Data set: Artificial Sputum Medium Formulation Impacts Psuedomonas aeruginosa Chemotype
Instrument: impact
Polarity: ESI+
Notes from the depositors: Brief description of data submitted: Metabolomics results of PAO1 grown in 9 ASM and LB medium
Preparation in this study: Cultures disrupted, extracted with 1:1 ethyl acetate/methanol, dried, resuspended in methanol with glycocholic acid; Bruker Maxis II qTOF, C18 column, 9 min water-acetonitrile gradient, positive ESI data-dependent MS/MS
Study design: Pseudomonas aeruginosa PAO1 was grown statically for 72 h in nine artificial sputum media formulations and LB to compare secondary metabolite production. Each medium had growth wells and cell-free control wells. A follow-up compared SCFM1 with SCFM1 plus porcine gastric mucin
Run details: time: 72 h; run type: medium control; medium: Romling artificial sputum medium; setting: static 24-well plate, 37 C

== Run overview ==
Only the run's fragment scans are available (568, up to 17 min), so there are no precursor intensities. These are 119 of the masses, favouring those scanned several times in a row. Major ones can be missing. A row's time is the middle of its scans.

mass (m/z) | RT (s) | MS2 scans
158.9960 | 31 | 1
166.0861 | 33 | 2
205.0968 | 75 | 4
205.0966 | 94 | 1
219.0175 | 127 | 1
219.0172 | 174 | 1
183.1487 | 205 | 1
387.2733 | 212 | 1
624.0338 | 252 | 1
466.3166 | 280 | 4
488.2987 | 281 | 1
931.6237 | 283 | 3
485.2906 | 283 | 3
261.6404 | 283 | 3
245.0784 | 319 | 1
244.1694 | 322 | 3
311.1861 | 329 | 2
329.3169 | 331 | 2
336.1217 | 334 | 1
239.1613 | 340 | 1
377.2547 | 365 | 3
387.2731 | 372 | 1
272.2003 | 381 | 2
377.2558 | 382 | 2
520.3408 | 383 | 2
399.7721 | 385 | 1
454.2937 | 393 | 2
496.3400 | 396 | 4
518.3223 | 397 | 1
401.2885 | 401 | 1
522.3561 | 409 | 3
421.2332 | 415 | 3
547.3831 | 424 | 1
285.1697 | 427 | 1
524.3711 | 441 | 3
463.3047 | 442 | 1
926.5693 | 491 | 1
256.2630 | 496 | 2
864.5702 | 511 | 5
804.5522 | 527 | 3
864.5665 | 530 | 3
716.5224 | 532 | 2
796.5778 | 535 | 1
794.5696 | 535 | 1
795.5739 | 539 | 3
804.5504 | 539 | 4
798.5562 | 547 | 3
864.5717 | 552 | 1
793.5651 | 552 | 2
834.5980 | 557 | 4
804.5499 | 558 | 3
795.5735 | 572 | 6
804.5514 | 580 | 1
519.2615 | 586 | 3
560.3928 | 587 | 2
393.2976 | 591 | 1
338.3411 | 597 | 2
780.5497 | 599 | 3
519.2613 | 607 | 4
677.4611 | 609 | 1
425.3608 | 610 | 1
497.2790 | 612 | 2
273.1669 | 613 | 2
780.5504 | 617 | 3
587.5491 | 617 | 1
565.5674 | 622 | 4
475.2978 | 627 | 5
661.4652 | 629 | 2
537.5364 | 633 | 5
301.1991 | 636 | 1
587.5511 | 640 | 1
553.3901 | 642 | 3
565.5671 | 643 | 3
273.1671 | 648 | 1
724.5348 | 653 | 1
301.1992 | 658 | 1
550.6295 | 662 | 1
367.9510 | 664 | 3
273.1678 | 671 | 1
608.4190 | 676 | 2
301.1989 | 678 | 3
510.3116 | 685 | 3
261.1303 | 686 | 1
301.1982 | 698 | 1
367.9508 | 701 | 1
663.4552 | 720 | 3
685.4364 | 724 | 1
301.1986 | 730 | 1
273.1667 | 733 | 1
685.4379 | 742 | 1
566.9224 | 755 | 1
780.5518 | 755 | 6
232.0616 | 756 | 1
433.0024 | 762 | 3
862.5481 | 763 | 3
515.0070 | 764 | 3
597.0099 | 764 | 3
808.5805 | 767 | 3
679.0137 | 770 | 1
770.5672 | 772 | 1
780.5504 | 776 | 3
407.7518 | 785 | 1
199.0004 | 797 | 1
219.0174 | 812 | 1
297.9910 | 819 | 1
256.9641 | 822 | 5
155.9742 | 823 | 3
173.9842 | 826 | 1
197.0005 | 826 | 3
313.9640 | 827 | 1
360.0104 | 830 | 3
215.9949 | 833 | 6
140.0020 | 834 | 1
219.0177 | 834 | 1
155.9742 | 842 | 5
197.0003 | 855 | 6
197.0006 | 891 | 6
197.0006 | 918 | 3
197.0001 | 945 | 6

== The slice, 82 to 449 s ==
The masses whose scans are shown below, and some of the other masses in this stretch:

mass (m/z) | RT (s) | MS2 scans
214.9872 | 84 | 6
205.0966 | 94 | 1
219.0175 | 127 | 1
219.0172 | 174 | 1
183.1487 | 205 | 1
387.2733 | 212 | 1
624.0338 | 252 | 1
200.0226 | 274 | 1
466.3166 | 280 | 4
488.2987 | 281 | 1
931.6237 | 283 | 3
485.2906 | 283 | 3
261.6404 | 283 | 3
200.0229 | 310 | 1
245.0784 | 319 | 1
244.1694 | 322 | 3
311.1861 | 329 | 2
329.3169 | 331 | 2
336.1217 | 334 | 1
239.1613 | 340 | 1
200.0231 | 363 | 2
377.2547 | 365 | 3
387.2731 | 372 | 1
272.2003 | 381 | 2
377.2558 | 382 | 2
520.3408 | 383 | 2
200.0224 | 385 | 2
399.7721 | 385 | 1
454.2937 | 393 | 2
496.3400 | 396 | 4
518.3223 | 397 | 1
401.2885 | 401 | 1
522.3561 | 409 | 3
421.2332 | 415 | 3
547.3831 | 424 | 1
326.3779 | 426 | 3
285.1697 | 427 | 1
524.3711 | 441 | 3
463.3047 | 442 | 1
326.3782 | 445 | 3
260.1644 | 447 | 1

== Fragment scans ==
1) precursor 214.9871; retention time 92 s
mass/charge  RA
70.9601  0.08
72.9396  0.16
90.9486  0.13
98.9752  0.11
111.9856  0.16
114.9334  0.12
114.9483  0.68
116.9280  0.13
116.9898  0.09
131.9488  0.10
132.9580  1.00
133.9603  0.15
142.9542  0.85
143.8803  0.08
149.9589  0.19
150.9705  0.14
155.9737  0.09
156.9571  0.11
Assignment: Reads as inorganic or metal-containing ion.

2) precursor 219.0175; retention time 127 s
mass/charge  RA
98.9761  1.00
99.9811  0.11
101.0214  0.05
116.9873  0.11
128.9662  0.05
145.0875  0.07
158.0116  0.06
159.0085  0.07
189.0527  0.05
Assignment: Reads as inorganic or metal-containing ion.

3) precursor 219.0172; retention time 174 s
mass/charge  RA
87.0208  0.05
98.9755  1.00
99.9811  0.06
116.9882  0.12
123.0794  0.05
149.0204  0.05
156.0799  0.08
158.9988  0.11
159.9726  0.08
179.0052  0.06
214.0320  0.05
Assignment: Reads as inorganic or metal-containing ion.

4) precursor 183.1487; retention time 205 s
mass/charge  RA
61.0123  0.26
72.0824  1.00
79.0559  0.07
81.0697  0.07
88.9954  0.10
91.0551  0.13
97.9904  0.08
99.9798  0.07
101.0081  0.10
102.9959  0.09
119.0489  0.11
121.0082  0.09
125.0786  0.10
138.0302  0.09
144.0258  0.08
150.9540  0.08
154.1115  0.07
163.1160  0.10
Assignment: Tentative composition C10H19N2O+. A better scan would help confirm this. Some main peaks are unassigned, so the spectrum may be mixed.

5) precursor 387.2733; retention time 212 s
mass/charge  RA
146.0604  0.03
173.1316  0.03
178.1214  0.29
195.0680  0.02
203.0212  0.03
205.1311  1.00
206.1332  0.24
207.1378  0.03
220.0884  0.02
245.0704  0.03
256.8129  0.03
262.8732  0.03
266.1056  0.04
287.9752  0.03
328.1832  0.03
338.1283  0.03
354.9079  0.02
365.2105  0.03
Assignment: Tentative composition C20H36N4NaO2+. A better scan would help confirm this.
Peak formulas, by exact mass:
178.1214: C11H16NO+
205.1311: C10H18N2NaO+

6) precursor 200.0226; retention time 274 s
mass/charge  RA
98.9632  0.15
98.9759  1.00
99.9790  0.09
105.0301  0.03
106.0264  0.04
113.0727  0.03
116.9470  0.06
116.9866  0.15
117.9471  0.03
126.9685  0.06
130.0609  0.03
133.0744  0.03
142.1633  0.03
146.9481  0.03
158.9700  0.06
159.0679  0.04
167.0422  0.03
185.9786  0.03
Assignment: Reads as inorganic or metal-containing ion.

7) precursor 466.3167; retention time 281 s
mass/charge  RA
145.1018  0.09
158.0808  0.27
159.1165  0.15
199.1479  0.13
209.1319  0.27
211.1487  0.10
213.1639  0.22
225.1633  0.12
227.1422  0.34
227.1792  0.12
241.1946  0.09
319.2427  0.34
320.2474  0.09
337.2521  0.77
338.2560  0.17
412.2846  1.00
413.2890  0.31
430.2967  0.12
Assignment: [M+H]+, C26H43NO6, CC(CCC(=O)NCC(=O)O)C1CCC2C3C(O)CC4CC(O)CCC4(C)C3CC(O)C12C, glycocholic acid [level 2].
Peak formulas, by exact mass:
145.1018: C11H13+
158.0808: C7H12NO3+ (*C(C)CCC(=O)NCC(=O)O)
159.1165: C12H15+
199.1479: C15H19+
209.1319: C16H17+
211.1487: C16H19+
213.1639: C16H21+
225.1633: C17H21+
227.1422: C16H19O+
227.1792: C17H23+
241.1946: C18H25+
319.2427: C24H31+
337.2521: C24H33O+
412.2846: C26H38NO3+ (loss of 3 H2O)
430.2967: C26H40NO4+ (loss of 2 H2O)

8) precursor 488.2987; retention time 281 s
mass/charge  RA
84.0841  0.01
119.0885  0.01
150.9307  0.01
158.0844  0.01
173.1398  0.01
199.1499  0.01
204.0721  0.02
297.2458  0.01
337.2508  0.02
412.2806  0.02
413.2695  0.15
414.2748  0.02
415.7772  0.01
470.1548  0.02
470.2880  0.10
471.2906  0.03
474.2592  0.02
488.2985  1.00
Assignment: Appears at about the same time as scan 7, and the two masses fit one molecule, C26H43NO6, as [M+H]+ there and [M+Na]+ here. So this ion is probably C26H43NNaO6+.
Peak formulas, by exact mass:
413.2695: C26H37O4+
470.2880: C26H41NNaO5+ (loss of H2O)
488.2985: C26H43NNaO6+ precursor

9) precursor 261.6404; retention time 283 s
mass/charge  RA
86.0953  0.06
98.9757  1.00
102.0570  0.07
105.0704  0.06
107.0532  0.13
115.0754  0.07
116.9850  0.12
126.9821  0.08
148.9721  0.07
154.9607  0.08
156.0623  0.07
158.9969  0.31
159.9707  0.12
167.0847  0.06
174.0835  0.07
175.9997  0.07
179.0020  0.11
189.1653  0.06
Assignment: Reads as inorganic or metal-containing ion. A better scan would help confirm this.

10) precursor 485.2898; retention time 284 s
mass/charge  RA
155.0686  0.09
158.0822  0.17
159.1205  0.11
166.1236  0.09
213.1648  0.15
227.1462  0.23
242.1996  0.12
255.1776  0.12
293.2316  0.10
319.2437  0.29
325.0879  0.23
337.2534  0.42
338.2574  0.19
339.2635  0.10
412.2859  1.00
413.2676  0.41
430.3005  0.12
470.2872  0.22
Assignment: Formula: undetermined. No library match.

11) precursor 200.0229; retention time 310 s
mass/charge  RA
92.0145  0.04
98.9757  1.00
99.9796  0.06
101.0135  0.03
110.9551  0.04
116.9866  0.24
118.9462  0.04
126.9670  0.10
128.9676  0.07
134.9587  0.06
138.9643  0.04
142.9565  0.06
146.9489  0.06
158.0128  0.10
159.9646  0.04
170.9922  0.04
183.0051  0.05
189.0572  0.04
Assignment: Reads as inorganic or metal-containing ion.

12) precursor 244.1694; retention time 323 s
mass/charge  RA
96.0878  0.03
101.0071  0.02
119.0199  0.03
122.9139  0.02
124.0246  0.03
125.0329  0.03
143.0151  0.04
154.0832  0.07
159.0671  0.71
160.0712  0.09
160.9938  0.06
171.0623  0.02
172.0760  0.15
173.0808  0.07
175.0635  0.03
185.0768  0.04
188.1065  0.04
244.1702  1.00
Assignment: Likely formula C16H21NO ([M+H]+, ion C16H22NO+). A better scan would help confirm this.
Peak formulas, by exact mass:
172.0760: C11H10NO+ (loss of C5H12)
188.1065: C12H14NO+ (loss of C4H8)
244.1702: C16H22NO+ precursor
Structure candidates for C16H21NO [M+H]+, most likely first:
HHQ, CCCCCCCc1cc(=O)c2ccccc2[nH]1, p=27%
2-(5-methylhexyl)-1H-quinolin-4-one, CC(C)CCCCc1cc(=O)c2ccccc2[nH]1, p=4%
something else, p=69%

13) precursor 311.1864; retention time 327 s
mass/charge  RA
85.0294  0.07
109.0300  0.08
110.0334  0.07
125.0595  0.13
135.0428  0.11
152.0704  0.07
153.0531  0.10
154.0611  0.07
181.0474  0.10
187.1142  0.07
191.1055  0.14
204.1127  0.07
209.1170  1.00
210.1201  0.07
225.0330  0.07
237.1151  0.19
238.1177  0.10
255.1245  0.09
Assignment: Likely formula C17H26O5 ([M+H]+, ion C17H27O5+).
Peak formulas, by exact mass:
85.0294: C4H5O2+
125.0595: C7H9O2+
135.0428: C8H7O2+
153.0531: C8H9O3+
191.1055: C12H15O2+
209.1170: C12H17O3+

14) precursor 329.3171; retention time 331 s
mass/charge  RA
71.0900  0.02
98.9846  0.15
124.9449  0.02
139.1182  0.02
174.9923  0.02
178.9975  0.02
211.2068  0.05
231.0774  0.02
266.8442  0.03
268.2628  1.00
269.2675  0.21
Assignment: Tentative composition C19H41N2O2+. A better scan would help confirm this.
Peak formulas, by exact mass:
211.2068: C14H27O+
268.2628: C17H34NO+ (loss of C2H7NO)
Structure candidates for C19H40N2O2 [M+H]+, most likely first:
N,N-dimethyl-3-(tetradecanoylamino)propan-1-amine oxide, CCCCCCCCCCCCCC(=O)NCCC[N+](C)(C)[O-], p=35%
something else, p=65%

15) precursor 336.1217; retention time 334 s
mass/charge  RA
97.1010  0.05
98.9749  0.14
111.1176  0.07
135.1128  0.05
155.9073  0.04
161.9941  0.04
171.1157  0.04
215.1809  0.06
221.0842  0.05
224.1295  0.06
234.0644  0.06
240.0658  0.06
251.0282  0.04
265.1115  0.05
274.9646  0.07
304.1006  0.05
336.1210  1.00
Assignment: Tentative composition C18H19NNaO4+. A better scan would help confirm this.

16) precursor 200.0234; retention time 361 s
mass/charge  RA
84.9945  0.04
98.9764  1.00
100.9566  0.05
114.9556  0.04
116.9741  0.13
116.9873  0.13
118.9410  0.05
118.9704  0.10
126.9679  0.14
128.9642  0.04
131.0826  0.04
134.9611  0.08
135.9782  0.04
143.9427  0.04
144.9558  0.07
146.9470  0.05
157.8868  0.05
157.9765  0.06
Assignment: Reads as inorganic or metal-containing ion.

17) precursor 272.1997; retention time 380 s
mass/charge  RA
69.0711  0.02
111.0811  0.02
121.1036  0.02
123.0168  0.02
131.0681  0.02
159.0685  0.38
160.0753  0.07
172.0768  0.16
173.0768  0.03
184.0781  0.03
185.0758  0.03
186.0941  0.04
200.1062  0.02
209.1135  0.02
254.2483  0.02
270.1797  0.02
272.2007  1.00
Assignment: Likely formula C18H25NO ([M+H]+, ion C18H26NO+). A better scan would help confirm this.
Peak formulas, by exact mass:
69.0711: C5H9+
111.0811: C7H11O+
160.0753: C10H10NO+
200.1062: C13H14NO+ (loss of C5H12)
272.2007: C18H26NO+ precursor
Structure candidates for C18H25NO [M+H]+, most likely first:
2-Nonylquinolin-4(1h)-One, CCCCCCCCCc1cc(=O)c2ccccc2[nH]1, p=33%
something else, p=67%

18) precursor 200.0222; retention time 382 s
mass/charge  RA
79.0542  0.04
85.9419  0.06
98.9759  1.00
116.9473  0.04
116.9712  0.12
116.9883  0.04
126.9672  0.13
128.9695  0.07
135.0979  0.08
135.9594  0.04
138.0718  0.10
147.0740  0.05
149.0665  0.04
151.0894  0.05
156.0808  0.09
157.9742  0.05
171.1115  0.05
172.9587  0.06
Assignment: Reads as inorganic or metal-containing ion.

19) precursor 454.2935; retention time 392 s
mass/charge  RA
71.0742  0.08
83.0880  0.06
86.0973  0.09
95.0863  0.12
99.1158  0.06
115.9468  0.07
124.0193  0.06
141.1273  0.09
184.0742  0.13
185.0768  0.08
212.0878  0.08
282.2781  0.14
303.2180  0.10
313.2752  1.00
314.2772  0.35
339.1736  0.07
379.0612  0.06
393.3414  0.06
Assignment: Tentative composition C21H45NO7P+.
Peak formulas, by exact mass:
86.0973: C5H12N+
95.0863: C7H11+
99.1158: C7H15+
141.1273: C9H17O+
282.2781: C18H36NO+
313.2752: C19H37O3+

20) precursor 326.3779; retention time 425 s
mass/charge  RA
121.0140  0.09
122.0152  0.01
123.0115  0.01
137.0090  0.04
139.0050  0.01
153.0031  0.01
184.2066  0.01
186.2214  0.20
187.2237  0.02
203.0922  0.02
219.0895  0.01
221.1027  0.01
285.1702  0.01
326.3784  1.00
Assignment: Likely Didecyl-dimethylammonium, CCCCCCCCCC[N+](C)(C)CCCCCCCCCC or a close isomer (C22H48N, [M]+). Class: Organonitrogen compounds. A better scan would help confirm this.
Peak formulas, by exact mass:
184.2066: C12H26N+
186.2214: C12H28N+
326.3784: C22H48N+ precursor
Structure candidates for C22H48N [M]+, most likely first:
Didecyl-dimethylammonium, CCCCCCCCCC[N+](C)(C)CCCCCCCCCC, p=27%
something else, p=73%

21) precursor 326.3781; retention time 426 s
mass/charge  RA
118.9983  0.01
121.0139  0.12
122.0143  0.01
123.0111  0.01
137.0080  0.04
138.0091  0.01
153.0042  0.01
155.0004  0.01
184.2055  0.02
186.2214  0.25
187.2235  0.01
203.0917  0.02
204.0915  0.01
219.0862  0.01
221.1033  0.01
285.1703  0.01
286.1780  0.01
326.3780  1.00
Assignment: Likely Didecyl-dimethylammonium, CCCCCCCCCC[N+](C)(C)CCCCCCCCCC or a close isomer (C22H48N, [M]+). Class: Organonitrogen compounds. A better scan would help confirm this.
Peak formulas, by exact mass:
184.2055: C12H26N+
186.2214: C12H28N+
326.3780: C22H48N+ precursor
Structure candidates for C22H48N [M]+, most likely first:
Didecyl-dimethylammonium, CCCCCCCCCC[N+](C)(C)CCCCCCCCCC, p=27%
something else, p=73%

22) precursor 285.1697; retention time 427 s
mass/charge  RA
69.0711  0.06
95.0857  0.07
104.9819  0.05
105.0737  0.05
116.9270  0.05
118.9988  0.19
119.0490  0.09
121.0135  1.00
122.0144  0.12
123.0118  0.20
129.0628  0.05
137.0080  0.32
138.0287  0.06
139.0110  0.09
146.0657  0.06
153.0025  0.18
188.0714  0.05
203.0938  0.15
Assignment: Tentative composition C15H25O5+. This spectrum alone may not be enough to confirm it.

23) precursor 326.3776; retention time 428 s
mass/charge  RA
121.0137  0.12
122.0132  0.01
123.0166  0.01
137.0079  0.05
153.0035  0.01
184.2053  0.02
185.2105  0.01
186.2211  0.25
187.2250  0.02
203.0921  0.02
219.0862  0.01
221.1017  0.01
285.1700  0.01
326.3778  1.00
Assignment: Likely Didecyl-dimethylammonium, CCCCCCCCCC[N+](C)(C)CCCCCCCCCC or a close isomer (C22H48N, [M]+). A better scan would help confirm this.
Peak formulas, by exact mass:
184.2053: C12H26N+
186.2211: C12H28N+
326.3778: C22H48N+ precursor
Structure candidates for C22H48N [M]+, most likely first:
Didecyl-dimethylammonium, CCCCCCCCCC[N+](C)(C)CCCCCCCCCC, p=27%
something else, p=73%

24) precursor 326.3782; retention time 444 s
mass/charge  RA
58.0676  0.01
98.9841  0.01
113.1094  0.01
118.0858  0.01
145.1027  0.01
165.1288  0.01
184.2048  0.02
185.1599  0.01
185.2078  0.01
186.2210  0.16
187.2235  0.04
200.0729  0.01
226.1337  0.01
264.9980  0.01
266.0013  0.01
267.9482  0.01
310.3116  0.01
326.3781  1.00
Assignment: [M]+ of C22H48N; a weak lead is Didecyl-dimethylammonium, CCCCCCCCCC[N+](C)(C)CCCCCCCCCC or something close to it.
Peak formulas, by exact mass:
184.2048: C12H26N+
186.2210: C12H28N+
326.3781: C22H48N+ precursor
Structure candidates for C22H48N [M]+, most likely first:
Didecyl-dimethylammonium, CCCCCCCCCC[N+](C)(C)CCCCCCCCCC, p=34%
decyl-dimethyl-(8-methylnonyl)azanium, CCCCCCCCCC[N+](C)(C)CCCCCCCC(C)C, p=4%
something else, p=62%

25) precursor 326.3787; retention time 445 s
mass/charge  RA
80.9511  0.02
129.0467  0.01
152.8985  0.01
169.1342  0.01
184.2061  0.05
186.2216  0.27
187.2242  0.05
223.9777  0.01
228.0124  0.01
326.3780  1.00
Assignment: [M]+ of C22H48N; a weak lead is Didecyl-dimethylammonium, CCCCCCCCCC[N+](C)(C)CCCCCCCCCC or something close to it. Class: Organonitrogen compounds. A better scan would help confirm this.
Peak formulas, by exact mass:
184.2061: C12H26N+
186.2216: C12H28N+
326.3780: C22H48N+ precursor

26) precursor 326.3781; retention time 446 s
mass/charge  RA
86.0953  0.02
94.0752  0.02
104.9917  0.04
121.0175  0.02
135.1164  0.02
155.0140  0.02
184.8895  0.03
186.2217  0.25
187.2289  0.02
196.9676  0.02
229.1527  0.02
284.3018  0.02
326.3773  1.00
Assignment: Likely Didecyl-dimethylammonium, CCCCCCCCCC[N+](C)(C)CCCCCCCCCC or a close isomer (C22H48N, [M]+).
Peak formulas, by exact mass:
86.0953: C5H12N+
186.2217: C12H28N+
326.3773: C22H48N+ precursor
Structure candidates for C22H48N [M]+, most likely first:
Didecyl-dimethylammonium, CCCCCCCCCC[N+](C)(C)CCCCCCCCCC, p=34%
something else, p=66%

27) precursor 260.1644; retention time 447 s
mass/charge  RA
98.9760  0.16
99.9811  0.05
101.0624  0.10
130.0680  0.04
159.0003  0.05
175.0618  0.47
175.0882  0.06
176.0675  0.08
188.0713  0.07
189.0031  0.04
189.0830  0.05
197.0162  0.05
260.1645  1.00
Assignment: Likely formula C16H21NO2 ([M+H]+, ion C16H22NO2+). A better scan would help confirm this.
Peak formulas, by exact mass:
188.0713: C11H10NO2+ (loss of C5H12)
260.1645: C16H22NO2+ precursor
Structure candidates for C16H21NO2 [M+H]+, most likely first:
2-heptyl-3-hydroxy-4(1H)-Quinolone, CCCCCCCc1nc2ccccc2c(O)c1O, p=29%
something else, p=71%

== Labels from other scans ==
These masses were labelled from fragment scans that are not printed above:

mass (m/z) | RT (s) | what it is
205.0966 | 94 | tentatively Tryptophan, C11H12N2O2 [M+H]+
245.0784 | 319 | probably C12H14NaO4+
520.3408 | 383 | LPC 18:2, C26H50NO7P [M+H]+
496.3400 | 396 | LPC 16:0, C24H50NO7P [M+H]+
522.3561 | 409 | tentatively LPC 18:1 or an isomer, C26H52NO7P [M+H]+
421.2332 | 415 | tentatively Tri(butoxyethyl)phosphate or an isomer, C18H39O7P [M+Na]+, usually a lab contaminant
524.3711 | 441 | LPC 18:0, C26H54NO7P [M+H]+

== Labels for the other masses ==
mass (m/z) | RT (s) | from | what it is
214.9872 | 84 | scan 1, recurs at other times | probably an inorganic or metal-containing ion (perhaps background, or a peak's tail)
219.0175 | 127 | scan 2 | probably an inorganic or metal-containing ion
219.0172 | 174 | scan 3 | probably an inorganic or metal-containing ion
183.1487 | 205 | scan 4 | tentatively C10H19N2O+ (the spectrum may be mixed)
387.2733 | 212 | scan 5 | tentatively C20H36N4NaO2+
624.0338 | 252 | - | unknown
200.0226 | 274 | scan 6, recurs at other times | probably an inorganic or metal-containing ion (perhaps background, or a peak's tail)
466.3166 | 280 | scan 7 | putatively glycocholic acid, C26H43NO6 [M+H]+
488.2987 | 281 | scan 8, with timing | probably [M+Na]+ of the molecule that gives 466.3166 (putatively glycocholic acid)
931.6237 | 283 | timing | probably [2M+H]+ of the molecule that gives 466.3166 (putatively glycocholic acid)
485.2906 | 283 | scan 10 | unknown
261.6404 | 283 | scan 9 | probably an inorganic or metal-containing ion
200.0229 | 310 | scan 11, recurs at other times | probably an inorganic or metal-containing ion (perhaps background, or a peak's tail)
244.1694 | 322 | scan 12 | probably C16H21NO [M+H]+
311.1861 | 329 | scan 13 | probably C17H26O5 [M+H]+
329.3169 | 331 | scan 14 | tentatively C19H41N2O2+
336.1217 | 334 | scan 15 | tentatively C18H19NNaO4+
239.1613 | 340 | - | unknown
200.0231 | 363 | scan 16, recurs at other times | probably an inorganic or metal-containing ion (perhaps background, or a peak's tail)
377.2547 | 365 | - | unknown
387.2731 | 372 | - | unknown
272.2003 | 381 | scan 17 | probably C18H25NO [M+H]+
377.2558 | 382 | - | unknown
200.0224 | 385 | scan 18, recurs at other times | probably an inorganic or metal-containing ion (perhaps background, or a peak's tail)
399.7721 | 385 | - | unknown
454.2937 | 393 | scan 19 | tentatively C21H45NO7P+
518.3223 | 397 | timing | probably [M+Na]+ of the molecule that gives 496.3400 (LPC 16:0)
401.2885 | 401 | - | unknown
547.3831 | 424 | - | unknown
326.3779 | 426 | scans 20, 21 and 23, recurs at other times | likely Didecyl-dimethylammonium or an isomer, C22H48N [M]+, usually a lab contaminant (perhaps background, or a peak's tail)
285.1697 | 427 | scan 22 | tentatively C15H25O5+
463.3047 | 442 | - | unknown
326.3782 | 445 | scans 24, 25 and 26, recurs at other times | likely Didecyl-dimethylammonium or an isomer, C22H48N [M]+, usually a lab contaminant (perhaps background, or a peak's tail)
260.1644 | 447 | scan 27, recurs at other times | probably C16H21NO2 [M+H]+ (perhaps background, or a peak's tail)

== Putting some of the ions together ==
- At 280 s, 3 masses probably come from one molecule, putatively glycocholic acid (C26H43NO6): 466.3166 [M+H]+, 488.2987 [M+Na]+ and 931.6237 [2M+H]+.
- At 396 s, 2 masses probably come from one molecule, LPC 16:0 (C24H50NO7P): 496.3400 [M+H]+ and 518.3223 [M+Na]+.